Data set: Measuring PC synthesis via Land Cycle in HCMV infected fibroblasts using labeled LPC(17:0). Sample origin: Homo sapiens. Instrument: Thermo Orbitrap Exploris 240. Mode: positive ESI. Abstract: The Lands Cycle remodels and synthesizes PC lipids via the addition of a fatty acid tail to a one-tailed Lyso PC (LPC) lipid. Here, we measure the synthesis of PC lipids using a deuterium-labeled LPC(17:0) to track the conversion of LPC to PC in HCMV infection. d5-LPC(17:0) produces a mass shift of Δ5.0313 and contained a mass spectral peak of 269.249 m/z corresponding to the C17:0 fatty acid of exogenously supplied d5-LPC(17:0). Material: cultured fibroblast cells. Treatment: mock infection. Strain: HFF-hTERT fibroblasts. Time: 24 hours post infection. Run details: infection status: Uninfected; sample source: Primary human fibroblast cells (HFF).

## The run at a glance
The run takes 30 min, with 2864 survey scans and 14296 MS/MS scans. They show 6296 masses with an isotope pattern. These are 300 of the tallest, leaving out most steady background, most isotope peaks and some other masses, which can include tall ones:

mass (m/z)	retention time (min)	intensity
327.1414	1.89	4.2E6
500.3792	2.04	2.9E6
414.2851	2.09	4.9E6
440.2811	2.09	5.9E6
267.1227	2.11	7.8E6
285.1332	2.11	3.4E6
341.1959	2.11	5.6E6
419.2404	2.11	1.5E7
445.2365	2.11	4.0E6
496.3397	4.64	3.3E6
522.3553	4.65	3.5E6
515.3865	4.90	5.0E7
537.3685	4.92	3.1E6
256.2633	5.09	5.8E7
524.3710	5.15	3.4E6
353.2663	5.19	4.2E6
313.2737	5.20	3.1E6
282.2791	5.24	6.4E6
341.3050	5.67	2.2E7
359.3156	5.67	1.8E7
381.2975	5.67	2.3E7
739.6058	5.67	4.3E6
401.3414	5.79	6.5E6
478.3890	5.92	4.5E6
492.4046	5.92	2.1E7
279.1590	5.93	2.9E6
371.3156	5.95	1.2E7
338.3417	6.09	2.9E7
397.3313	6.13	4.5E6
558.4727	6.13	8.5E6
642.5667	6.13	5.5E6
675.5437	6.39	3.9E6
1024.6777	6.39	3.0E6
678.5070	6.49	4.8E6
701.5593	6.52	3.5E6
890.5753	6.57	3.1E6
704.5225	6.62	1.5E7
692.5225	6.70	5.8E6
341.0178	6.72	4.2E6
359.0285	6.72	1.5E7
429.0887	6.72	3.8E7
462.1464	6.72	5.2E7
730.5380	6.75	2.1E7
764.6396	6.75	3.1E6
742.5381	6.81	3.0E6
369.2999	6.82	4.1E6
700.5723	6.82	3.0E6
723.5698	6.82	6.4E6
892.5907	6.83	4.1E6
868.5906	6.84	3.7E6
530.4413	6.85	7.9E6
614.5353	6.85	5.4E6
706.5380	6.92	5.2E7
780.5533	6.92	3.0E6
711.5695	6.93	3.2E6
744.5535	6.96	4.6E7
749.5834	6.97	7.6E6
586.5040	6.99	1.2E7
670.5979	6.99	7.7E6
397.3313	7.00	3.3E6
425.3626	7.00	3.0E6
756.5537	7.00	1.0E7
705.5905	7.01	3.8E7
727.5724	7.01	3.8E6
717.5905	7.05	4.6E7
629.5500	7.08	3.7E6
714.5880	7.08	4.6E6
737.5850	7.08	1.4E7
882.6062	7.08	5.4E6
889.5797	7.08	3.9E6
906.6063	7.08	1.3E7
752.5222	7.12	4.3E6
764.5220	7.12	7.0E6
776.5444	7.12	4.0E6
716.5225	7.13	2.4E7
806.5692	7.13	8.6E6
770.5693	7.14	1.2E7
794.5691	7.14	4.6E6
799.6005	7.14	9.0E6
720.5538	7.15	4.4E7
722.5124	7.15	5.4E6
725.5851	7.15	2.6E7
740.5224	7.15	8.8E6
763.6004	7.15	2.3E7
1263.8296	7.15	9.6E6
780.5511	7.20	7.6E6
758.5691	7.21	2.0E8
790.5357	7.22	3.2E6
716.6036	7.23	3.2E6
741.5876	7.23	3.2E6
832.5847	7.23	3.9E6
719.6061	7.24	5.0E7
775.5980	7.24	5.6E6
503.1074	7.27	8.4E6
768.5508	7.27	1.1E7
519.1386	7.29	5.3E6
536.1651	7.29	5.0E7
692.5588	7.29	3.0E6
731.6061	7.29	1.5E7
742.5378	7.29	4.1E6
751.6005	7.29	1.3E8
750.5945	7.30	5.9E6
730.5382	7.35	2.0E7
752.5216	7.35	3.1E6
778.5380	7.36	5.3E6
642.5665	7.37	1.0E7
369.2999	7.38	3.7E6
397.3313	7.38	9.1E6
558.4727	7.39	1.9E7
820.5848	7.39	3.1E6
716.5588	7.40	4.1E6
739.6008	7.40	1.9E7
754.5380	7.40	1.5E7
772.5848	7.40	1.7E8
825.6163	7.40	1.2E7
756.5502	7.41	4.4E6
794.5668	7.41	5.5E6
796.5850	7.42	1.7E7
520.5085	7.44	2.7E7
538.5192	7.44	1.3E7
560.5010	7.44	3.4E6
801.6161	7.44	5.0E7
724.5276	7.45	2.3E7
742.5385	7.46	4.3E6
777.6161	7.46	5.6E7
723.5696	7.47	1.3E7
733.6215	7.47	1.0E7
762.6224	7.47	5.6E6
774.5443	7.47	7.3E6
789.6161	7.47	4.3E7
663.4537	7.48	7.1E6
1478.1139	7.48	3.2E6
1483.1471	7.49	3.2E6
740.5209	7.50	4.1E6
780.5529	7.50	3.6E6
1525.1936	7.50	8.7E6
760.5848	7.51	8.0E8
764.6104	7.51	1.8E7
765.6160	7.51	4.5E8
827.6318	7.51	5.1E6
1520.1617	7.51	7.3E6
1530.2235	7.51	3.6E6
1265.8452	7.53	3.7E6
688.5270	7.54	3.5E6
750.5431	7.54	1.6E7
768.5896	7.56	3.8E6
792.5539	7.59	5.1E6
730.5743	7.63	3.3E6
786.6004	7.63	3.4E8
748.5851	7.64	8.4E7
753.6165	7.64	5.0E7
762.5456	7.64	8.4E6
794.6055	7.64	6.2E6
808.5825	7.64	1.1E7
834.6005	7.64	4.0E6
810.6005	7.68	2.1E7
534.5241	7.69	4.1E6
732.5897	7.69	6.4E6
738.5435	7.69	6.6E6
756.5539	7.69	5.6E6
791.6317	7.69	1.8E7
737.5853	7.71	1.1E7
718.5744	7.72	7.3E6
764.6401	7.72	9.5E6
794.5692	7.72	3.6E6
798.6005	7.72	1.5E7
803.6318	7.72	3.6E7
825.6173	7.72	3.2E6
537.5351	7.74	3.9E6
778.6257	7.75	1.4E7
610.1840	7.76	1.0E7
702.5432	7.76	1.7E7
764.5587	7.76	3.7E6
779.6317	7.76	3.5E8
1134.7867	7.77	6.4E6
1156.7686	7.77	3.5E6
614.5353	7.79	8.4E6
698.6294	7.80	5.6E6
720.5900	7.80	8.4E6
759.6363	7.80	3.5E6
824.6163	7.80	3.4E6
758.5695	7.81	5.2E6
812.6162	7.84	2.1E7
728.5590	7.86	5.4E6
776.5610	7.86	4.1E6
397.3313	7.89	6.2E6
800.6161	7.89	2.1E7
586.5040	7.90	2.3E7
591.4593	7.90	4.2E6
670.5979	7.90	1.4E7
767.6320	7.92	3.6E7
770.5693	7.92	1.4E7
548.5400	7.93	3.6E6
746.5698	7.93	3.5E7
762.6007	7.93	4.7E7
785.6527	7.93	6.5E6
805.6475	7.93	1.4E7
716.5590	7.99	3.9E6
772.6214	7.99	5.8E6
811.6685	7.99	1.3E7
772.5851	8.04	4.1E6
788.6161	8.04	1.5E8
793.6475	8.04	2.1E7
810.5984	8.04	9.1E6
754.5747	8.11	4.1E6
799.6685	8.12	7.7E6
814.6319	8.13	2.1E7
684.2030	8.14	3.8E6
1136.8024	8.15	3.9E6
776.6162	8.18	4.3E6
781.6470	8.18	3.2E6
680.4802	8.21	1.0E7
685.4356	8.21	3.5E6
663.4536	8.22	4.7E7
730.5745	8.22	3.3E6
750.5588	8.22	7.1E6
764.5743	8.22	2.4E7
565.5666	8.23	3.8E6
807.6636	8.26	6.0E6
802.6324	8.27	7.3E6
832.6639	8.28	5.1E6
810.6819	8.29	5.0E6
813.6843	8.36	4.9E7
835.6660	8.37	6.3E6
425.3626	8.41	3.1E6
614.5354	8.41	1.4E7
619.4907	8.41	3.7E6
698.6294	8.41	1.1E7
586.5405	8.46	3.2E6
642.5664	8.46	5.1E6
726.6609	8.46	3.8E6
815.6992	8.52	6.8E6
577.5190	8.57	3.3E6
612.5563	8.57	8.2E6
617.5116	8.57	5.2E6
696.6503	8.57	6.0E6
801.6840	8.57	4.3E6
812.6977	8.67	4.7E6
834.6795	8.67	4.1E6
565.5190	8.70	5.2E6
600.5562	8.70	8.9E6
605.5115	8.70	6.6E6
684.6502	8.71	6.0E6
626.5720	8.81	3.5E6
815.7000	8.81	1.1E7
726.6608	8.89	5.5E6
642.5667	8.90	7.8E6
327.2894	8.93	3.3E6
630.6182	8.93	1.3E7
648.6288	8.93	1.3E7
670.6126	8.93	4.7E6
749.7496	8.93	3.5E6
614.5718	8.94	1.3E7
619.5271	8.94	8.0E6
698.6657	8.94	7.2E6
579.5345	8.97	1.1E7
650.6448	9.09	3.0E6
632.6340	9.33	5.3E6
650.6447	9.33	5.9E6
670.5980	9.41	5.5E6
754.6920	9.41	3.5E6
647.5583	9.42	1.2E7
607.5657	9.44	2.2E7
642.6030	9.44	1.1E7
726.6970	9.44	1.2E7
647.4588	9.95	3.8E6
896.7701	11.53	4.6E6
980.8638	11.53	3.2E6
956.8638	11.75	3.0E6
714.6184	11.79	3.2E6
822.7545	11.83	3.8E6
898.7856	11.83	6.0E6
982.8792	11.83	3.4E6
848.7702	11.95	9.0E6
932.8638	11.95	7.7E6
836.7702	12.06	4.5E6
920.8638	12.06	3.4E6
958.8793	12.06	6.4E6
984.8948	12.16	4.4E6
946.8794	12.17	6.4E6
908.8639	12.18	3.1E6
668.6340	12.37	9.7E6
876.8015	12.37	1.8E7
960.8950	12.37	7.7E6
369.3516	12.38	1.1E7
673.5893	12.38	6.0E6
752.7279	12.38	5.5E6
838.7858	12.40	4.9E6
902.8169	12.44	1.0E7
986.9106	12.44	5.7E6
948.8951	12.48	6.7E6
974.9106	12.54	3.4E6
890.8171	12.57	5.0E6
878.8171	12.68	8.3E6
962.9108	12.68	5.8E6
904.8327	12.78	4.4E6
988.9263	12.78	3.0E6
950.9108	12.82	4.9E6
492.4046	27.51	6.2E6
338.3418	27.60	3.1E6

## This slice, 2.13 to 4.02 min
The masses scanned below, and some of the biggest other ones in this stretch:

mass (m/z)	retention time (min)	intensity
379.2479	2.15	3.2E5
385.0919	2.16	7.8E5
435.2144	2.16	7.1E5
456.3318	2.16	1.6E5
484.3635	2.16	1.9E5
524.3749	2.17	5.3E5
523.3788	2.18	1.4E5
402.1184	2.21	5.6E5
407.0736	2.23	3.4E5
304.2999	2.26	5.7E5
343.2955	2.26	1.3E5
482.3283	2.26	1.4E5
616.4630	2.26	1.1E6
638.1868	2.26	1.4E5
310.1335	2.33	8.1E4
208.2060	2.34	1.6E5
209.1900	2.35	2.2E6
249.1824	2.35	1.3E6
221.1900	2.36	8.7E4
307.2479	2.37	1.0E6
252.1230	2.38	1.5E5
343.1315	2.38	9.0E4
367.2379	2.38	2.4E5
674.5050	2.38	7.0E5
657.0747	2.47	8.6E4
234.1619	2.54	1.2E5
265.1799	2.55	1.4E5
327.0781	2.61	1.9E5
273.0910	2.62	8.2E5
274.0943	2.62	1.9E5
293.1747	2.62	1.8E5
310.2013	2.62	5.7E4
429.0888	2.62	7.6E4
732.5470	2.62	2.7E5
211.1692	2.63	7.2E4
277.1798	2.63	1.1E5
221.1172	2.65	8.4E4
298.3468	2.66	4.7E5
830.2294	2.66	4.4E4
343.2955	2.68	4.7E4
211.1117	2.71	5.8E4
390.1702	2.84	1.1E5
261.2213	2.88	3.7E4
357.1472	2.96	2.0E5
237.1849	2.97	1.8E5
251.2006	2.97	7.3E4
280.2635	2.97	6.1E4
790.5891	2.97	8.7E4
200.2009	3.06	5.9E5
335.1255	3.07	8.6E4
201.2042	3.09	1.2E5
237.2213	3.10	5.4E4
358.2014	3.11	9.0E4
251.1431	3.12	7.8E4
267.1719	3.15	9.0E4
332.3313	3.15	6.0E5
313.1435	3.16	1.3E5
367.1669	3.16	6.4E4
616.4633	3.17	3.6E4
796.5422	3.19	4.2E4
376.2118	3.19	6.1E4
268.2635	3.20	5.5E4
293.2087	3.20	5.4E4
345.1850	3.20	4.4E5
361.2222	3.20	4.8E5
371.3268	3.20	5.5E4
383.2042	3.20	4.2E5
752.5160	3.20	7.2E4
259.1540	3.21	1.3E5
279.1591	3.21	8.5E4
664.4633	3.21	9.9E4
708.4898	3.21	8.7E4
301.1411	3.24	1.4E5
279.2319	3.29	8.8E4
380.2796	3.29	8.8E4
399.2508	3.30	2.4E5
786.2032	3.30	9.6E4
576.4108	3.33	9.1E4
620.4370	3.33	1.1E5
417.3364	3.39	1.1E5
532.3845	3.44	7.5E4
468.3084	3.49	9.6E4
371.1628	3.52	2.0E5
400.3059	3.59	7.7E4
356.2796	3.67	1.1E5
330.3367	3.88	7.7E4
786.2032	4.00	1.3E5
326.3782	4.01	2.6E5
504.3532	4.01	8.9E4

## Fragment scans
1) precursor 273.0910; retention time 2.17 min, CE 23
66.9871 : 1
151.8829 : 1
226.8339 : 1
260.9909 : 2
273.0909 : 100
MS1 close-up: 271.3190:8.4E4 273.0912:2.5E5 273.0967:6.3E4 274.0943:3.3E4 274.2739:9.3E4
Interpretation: Tentative composition C19H13O2+. This scan alone may not settle the call.

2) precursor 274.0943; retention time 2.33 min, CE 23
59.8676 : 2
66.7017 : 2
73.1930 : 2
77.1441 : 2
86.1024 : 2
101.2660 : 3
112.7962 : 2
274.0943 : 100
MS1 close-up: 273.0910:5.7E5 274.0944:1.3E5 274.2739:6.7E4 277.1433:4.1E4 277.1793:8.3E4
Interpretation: Tentative composition C19H13O2+. What was isolated is the M+1 isotope of that ion.

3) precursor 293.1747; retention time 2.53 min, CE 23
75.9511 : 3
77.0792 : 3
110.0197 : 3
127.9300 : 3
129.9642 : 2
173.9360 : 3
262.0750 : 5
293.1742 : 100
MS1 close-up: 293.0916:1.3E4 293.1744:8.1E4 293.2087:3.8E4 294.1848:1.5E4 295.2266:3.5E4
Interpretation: Tentative composition C17H25O4+. This ion alone may not settle the call.

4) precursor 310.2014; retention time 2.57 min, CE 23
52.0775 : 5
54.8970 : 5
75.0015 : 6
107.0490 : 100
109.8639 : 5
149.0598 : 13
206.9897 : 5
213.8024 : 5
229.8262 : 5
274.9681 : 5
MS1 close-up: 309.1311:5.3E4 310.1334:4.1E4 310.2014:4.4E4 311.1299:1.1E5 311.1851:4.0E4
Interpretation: Ion formula C17H28NO4+; adduct and structure open.
Peak assignments: 107.0490 C7H7O+; 149.0598 C9H9O2+

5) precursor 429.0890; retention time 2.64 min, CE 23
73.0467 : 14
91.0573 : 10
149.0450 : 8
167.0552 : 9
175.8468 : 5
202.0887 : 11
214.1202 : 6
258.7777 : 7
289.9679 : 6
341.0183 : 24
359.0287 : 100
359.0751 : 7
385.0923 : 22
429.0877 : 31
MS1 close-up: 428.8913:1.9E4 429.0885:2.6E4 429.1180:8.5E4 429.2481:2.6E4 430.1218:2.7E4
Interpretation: Likely siloxane background ion. The spectrum may be mixed.

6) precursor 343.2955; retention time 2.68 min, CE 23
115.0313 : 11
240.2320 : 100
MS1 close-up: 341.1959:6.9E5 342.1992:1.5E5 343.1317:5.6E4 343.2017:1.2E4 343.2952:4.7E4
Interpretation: Ion formula C19H39N2O3+; adduct and structure open. Likely class: Carboxylic acids and derivatives. This scan alone may not settle the call. The spectrum may be mixed.
Peak assignments: 240.2320 C15H30NO+

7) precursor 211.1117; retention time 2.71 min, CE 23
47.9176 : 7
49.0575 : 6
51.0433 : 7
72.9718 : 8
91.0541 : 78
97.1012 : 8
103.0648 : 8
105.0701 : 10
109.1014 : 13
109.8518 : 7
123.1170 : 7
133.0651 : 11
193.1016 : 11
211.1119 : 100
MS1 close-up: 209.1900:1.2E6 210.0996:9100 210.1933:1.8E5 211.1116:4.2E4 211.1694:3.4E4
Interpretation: Ion formula C15H15O+; adduct and structure open. Likely class: Linear 1,3-diarylpropanoids.
Peak assignments: 91.0541 C7H7+; 105.0701 C8H9+; 133.0651 C9H9O+; 193.1016 C15H13+; 211.1119 precursor

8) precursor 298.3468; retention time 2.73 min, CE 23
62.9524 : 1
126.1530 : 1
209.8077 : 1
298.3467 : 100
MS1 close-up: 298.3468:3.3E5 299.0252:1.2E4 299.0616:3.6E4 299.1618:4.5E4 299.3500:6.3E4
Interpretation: Tentative composition C20H44N+.

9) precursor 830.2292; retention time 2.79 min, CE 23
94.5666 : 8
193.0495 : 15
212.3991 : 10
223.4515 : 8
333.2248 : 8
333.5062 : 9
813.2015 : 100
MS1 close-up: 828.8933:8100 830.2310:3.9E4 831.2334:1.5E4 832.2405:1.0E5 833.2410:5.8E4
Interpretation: Tentative composition C42H40NO17+. This ion alone may not settle the call.
Peak assignments: 193.0495 C10H9O4+; 813.2015 C42H37O17+

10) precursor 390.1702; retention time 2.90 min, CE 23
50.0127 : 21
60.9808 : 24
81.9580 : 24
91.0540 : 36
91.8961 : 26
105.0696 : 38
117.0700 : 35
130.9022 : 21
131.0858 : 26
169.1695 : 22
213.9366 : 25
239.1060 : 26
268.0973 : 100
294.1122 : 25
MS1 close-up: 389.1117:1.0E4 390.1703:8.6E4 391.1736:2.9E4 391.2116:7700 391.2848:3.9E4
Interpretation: Tentative formulas, best first: C24H24NO4+, score 0.80. If C24H24NO4+: fragments: 294.1122 C18H16NO3+, 268.0973 C16H14NO3+, 239.1060 C16H15O2+, 131.0858 C10H11+, 117.0700 C9H9+, 105.0696 C8H9+, 91.0540 C7H7+.

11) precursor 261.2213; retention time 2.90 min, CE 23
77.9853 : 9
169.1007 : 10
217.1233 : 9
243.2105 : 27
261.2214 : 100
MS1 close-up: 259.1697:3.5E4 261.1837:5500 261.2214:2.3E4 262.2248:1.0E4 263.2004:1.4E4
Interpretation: Tentative composition C18H29O+.

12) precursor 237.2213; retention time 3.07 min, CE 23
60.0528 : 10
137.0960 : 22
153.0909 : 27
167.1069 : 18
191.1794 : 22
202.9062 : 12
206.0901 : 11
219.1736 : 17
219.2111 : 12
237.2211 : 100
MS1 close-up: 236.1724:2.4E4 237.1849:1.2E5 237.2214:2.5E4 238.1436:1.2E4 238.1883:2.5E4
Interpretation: Ion formula C16H29O+; adduct and structure open. This scan alone may not settle the call. The spectrum may be mixed.

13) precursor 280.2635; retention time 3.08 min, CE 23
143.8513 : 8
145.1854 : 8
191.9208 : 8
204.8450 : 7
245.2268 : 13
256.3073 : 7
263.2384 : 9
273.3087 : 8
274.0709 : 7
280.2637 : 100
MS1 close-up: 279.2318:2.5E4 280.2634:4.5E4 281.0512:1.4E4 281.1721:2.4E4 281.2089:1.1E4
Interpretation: Ion formula C18H34NO+; adduct and structure open.

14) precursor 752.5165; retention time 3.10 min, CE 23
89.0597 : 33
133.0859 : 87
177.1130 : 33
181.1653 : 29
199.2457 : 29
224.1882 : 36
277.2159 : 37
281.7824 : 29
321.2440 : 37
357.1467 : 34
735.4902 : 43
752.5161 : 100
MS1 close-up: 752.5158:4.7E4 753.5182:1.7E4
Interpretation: Ion formula C38H74NO13+; adduct and structure open.
Peak assignments: 89.0597 C4H9O2+; 133.0859 C6H13O3+; 177.1130 C8H17O4+; 277.2159 C18H29O2+; 321.2440 C23H31N+•; 735.4902 C38H71O13+; 752.5161 precursor

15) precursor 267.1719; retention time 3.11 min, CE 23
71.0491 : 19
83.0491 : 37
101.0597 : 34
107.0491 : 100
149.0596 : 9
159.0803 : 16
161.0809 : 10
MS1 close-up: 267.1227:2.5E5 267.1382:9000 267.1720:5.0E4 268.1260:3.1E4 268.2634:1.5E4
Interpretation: Tentative composition C12H28O4P+. This scan alone may not settle the call. The spectrum may be mixed.
Peak assignments: 71.0491 C4H7O+; 83.0491 C5H7O+; 107.0491 C7H7O+
Ranked candidates for C12H27O4P [M+H]+: Dodecyl dihydrogen phosphate, CCCCCCCCCCCCOP(=O)(O)O, p=0.17; not listed, p=0.83

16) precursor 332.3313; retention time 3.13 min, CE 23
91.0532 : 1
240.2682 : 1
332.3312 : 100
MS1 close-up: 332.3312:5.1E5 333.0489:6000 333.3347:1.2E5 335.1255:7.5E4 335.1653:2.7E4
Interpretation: Benzyl-dimethyl-tetradecylammonium, CCCCCCCCCCCCCC[N+](C)(C)Cc1ccccc1 or a close isomer (C23H42N, [M]+). Likely class: Benzene and substituted derivatives.
Peak assignments: 240.2682 C16H34N+; 332.3312 precursor

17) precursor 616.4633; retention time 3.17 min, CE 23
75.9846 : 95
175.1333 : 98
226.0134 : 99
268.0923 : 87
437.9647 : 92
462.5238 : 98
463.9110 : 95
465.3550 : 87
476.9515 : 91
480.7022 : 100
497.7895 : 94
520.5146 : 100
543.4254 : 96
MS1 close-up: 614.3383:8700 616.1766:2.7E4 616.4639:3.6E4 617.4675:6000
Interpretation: Ion formula C30H66NO11+; adduct and structure open. This scan alone may not settle the call.

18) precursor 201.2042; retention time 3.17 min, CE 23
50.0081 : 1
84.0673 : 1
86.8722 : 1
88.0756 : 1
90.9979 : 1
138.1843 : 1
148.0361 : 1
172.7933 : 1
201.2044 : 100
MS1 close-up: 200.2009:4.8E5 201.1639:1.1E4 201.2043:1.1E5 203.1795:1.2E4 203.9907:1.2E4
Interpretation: Ion formula C12H26NO+; adduct and structure open. What was isolated is the M+1 isotope of that ion.

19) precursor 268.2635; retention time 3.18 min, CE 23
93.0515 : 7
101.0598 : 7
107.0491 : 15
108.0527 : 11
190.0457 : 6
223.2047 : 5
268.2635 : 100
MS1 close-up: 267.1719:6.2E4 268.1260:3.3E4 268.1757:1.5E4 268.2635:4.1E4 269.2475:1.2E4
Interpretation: Tentative composition C17H34NO+. The spectrum may be mixed.

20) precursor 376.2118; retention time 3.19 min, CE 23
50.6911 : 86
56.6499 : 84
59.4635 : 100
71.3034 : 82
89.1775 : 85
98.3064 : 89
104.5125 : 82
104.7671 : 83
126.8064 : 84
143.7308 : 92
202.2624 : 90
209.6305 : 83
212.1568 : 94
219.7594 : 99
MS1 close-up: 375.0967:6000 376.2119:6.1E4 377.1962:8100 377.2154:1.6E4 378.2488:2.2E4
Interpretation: Tentative composition C21H30NO5+. This ion alone may not settle the call. Some main peaks are unassigned, so the spectrum may be mixed.

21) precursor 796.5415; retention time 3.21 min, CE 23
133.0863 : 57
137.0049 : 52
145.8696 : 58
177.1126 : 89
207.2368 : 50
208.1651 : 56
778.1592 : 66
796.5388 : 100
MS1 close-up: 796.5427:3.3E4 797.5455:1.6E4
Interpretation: Tentative composition C40H78NO14+. This scan alone may not settle the call. Some main peaks are unassigned, so the spectrum may be mixed.

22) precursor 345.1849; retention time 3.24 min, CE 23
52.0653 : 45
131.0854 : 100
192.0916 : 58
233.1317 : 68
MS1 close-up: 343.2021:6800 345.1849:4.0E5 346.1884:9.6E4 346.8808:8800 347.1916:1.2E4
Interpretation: Ion C24H25O2+, likely [M+H]+ of C24H24O2; structure open. This scan alone may not settle the call.
Peak assignments: 131.0854 C10H11+; 233.1317 C18H17+

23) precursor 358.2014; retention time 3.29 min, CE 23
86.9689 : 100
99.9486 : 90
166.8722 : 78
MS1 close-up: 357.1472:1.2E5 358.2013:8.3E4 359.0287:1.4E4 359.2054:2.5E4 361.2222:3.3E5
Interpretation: Tentative composition C21H28NO4+. This scan alone may not settle the call.

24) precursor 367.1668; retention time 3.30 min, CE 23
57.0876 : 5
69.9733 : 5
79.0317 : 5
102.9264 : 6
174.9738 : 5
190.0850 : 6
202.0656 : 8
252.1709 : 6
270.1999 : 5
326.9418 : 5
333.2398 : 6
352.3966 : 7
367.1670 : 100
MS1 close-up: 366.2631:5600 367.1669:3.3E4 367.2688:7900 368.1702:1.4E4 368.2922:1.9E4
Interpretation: Comes out with scan 22, and together they fit one molecule, C24H24O2, as [M+H]+ there and [M+Na]+ here. So this ion is probably C24H24NaO2+.

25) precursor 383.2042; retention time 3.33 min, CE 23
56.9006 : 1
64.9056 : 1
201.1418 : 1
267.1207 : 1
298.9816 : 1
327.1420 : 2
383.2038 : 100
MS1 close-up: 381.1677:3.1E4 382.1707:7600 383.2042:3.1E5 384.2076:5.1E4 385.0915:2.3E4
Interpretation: [M+Na]+ of C18H32O7; best candidate, uncertain: Tributyl citrate, CCCCOC(=O)CC(O)(CC(=O)OCCCC)C(=O)OCCCC.

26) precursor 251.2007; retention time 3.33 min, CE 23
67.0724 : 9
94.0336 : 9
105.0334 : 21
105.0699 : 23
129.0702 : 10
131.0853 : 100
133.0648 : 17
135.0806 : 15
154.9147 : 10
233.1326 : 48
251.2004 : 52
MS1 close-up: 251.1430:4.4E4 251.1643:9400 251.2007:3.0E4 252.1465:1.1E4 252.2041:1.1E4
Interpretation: Tentative composition C16H27O2+. The spectrum may be mixed.
Peak assignments: 105.0334 C7H5O+; 105.0699 C8H9+; 129.0702 C10H9+; 131.0853 C10H11+; 133.0648 C9H9O+; 135.0806 C9H11O+; 251.2004 precursor

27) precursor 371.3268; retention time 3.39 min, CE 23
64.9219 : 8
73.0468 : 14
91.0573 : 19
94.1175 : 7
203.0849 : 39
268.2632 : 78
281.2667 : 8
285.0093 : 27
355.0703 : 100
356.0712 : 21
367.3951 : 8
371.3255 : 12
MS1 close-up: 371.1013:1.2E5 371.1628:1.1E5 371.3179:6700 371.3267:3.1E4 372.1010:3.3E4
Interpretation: Likely siloxane background ion. The spectrum may be mixed.

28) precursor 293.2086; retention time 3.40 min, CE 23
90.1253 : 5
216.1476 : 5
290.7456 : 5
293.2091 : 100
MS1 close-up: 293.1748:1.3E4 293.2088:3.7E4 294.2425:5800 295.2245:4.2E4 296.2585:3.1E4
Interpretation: Ion formula C16H30NaO3+; adduct and structure open. This ion alone may not settle the call.

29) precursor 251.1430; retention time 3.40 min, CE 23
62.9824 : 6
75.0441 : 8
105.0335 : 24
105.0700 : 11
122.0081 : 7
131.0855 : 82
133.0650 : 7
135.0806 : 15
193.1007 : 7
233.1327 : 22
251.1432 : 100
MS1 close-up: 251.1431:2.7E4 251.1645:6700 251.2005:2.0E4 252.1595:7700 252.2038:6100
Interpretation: Ion formula C18H19O+; adduct and structure open.
Peak assignments: 105.0335 C7H5O+; 105.0700 C8H9+; 131.0855 C10H11+; 133.0650 C9H9O+; 135.0806 C9H11O+; 193.1007 C15H13+; 233.1327 C18H17+; 251.1432 precursor

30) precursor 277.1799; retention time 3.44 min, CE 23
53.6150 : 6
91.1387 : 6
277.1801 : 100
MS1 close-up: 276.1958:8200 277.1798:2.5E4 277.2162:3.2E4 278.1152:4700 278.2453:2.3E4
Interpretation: Tentative composition C17H25O3+. This scan alone may not settle the call. The spectrum may be mixed.

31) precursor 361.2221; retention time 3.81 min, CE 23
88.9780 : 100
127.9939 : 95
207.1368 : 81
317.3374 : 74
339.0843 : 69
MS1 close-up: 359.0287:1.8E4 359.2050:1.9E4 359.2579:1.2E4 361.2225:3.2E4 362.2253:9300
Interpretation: This mass peaks at the same time as that of scan 25, and together they fit one molecule, C18H32O7, as [M+Na]+ there and [M+H]+ here. That would make the ion C18H33O7+.

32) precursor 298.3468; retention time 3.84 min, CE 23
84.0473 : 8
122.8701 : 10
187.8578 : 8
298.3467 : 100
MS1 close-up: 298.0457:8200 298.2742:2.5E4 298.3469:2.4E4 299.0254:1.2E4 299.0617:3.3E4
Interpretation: Tentative composition C20H44N+. The spectrum may be mixed.

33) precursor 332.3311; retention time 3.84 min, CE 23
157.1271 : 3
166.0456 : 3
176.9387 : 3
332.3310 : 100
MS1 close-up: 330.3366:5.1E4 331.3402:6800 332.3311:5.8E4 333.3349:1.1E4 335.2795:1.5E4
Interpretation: Tentative composition C23H42N+.

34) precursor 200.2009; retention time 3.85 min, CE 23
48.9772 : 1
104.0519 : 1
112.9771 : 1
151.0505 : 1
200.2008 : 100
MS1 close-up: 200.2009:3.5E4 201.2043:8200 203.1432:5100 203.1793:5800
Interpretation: Tentative composition C12H26NO+.

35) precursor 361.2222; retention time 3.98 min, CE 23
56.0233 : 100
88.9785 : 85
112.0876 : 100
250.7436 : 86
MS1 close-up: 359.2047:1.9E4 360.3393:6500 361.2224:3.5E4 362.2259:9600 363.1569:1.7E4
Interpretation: This mass peaks at the same time as that of scan 25, and together they fit one molecule, C18H32O7, as [M+Na]+ there and [M+H]+ here. The ion is then C18H33O7+.

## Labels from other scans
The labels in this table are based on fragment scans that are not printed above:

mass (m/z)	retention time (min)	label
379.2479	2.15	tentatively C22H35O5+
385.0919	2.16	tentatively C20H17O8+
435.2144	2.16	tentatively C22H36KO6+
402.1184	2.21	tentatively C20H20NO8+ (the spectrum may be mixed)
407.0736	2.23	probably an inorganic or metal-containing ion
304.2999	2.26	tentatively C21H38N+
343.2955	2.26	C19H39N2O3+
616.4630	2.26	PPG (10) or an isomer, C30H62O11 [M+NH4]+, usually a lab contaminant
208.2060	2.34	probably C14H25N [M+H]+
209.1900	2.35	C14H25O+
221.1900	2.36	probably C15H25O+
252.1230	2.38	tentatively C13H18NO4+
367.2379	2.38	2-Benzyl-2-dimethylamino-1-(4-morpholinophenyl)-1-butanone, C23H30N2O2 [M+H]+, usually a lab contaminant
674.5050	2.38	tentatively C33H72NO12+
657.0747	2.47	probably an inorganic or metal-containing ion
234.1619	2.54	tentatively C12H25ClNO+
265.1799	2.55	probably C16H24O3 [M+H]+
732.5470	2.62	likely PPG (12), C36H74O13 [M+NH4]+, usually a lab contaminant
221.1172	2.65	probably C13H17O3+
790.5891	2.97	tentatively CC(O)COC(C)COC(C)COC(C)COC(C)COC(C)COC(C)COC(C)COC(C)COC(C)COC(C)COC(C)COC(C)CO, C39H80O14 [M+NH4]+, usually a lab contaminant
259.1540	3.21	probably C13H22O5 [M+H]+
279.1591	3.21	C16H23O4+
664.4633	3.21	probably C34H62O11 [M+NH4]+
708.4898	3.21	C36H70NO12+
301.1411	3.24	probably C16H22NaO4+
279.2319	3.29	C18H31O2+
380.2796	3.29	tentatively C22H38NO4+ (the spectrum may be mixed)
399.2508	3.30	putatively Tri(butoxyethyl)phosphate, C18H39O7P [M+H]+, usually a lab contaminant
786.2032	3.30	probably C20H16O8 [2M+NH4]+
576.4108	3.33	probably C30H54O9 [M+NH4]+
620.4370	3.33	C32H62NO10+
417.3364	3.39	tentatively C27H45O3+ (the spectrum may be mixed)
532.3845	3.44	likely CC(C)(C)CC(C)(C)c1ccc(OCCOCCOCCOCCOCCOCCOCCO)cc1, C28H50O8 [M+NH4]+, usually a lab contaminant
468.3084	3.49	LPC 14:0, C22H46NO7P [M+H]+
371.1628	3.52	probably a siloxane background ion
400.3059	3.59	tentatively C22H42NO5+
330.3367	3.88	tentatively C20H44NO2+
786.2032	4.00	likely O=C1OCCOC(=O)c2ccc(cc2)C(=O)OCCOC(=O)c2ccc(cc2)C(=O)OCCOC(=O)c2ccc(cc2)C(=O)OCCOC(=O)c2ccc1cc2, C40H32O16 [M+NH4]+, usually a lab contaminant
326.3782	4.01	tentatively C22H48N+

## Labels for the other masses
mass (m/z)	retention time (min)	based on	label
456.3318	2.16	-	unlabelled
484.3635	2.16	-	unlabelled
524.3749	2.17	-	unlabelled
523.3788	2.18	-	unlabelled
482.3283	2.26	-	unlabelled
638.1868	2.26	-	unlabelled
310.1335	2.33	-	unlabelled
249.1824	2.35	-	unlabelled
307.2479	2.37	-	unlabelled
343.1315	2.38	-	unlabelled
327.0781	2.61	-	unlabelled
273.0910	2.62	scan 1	tentatively C19H13O2+
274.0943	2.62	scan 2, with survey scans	probably an isotope peak of 273.0910
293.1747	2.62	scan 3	tentatively C17H25O4+
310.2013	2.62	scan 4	C17H28NO4+
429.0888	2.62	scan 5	probably a siloxane background ion
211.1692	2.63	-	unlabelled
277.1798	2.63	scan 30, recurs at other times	tentatively C17H25O3+ (the spectrum may be mixed) (perhaps background, or a peak's tail)
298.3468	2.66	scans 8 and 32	tentatively C20H44N+
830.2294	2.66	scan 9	tentatively C42H40NO17+
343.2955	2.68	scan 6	probably C19H39N2O3+ (the spectrum may be mixed)
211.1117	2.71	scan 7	C15H15O+
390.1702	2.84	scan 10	unlabelled
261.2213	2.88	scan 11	tentatively C18H29O+
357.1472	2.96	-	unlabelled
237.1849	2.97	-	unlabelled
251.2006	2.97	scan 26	tentatively C16H27O2+ (the spectrum may be mixed)
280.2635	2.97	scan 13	probably C18H34NO+
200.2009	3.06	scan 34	tentatively C12H26NO+
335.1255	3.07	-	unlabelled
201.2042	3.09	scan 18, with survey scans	probably an isotope peak of 200.2009
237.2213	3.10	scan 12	probably C16H29O+ (the spectrum may be mixed)
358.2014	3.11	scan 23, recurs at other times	tentatively C21H28NO4+ (perhaps background, or a peak's tail)
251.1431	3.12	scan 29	C18H19O+
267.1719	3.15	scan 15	tentatively C12H28O4P+ (the spectrum may be mixed)
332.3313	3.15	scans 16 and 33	Benzyl-dimethyl-tetradecylammonium or an isomer, C23H42N [M]+, usually a lab contaminant
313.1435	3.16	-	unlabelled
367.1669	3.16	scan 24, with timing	probably [M+Na]+ of the molecule that gives 345.1850 (C24H24O2)
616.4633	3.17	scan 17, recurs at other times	probably C30H66NO11+ (perhaps background, or a peak's tail)
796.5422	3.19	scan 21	tentatively C40H78NO14+ (the spectrum may be mixed)
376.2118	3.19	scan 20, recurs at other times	tentatively C21H30NO5+ (the spectrum may be mixed) (perhaps background, or a peak's tail)
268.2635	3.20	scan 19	tentatively C17H34NO+ (the spectrum may be mixed)
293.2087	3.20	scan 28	probably C16H30NaO3+
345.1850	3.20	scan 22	probably C24H24O2 [M+H]+
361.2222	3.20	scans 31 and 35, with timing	probably [M+H]+ of the molecule that gives 383.2042 (tentatively Tributyl citrate), usually a lab contaminant
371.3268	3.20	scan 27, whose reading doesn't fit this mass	unlabelled
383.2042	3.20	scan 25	tentatively Tributyl citrate, C18H32O7 [M+Na]+, usually a lab contaminant
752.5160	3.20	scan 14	C38H74NO13+
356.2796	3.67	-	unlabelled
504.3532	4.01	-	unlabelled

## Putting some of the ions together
- At 3.20 min, 2 masses probably come from one molecule, tentatively Tributyl citrate (C18H32O7), usually a lab contaminant: 383.2042 [M+Na]+ and 361.2222 [M+H]+.
- At 3.20 min, 2 masses probably come from one molecule, C24H24O2: 345.1850 [M+H]+ and 367.1669 [M+Na]+.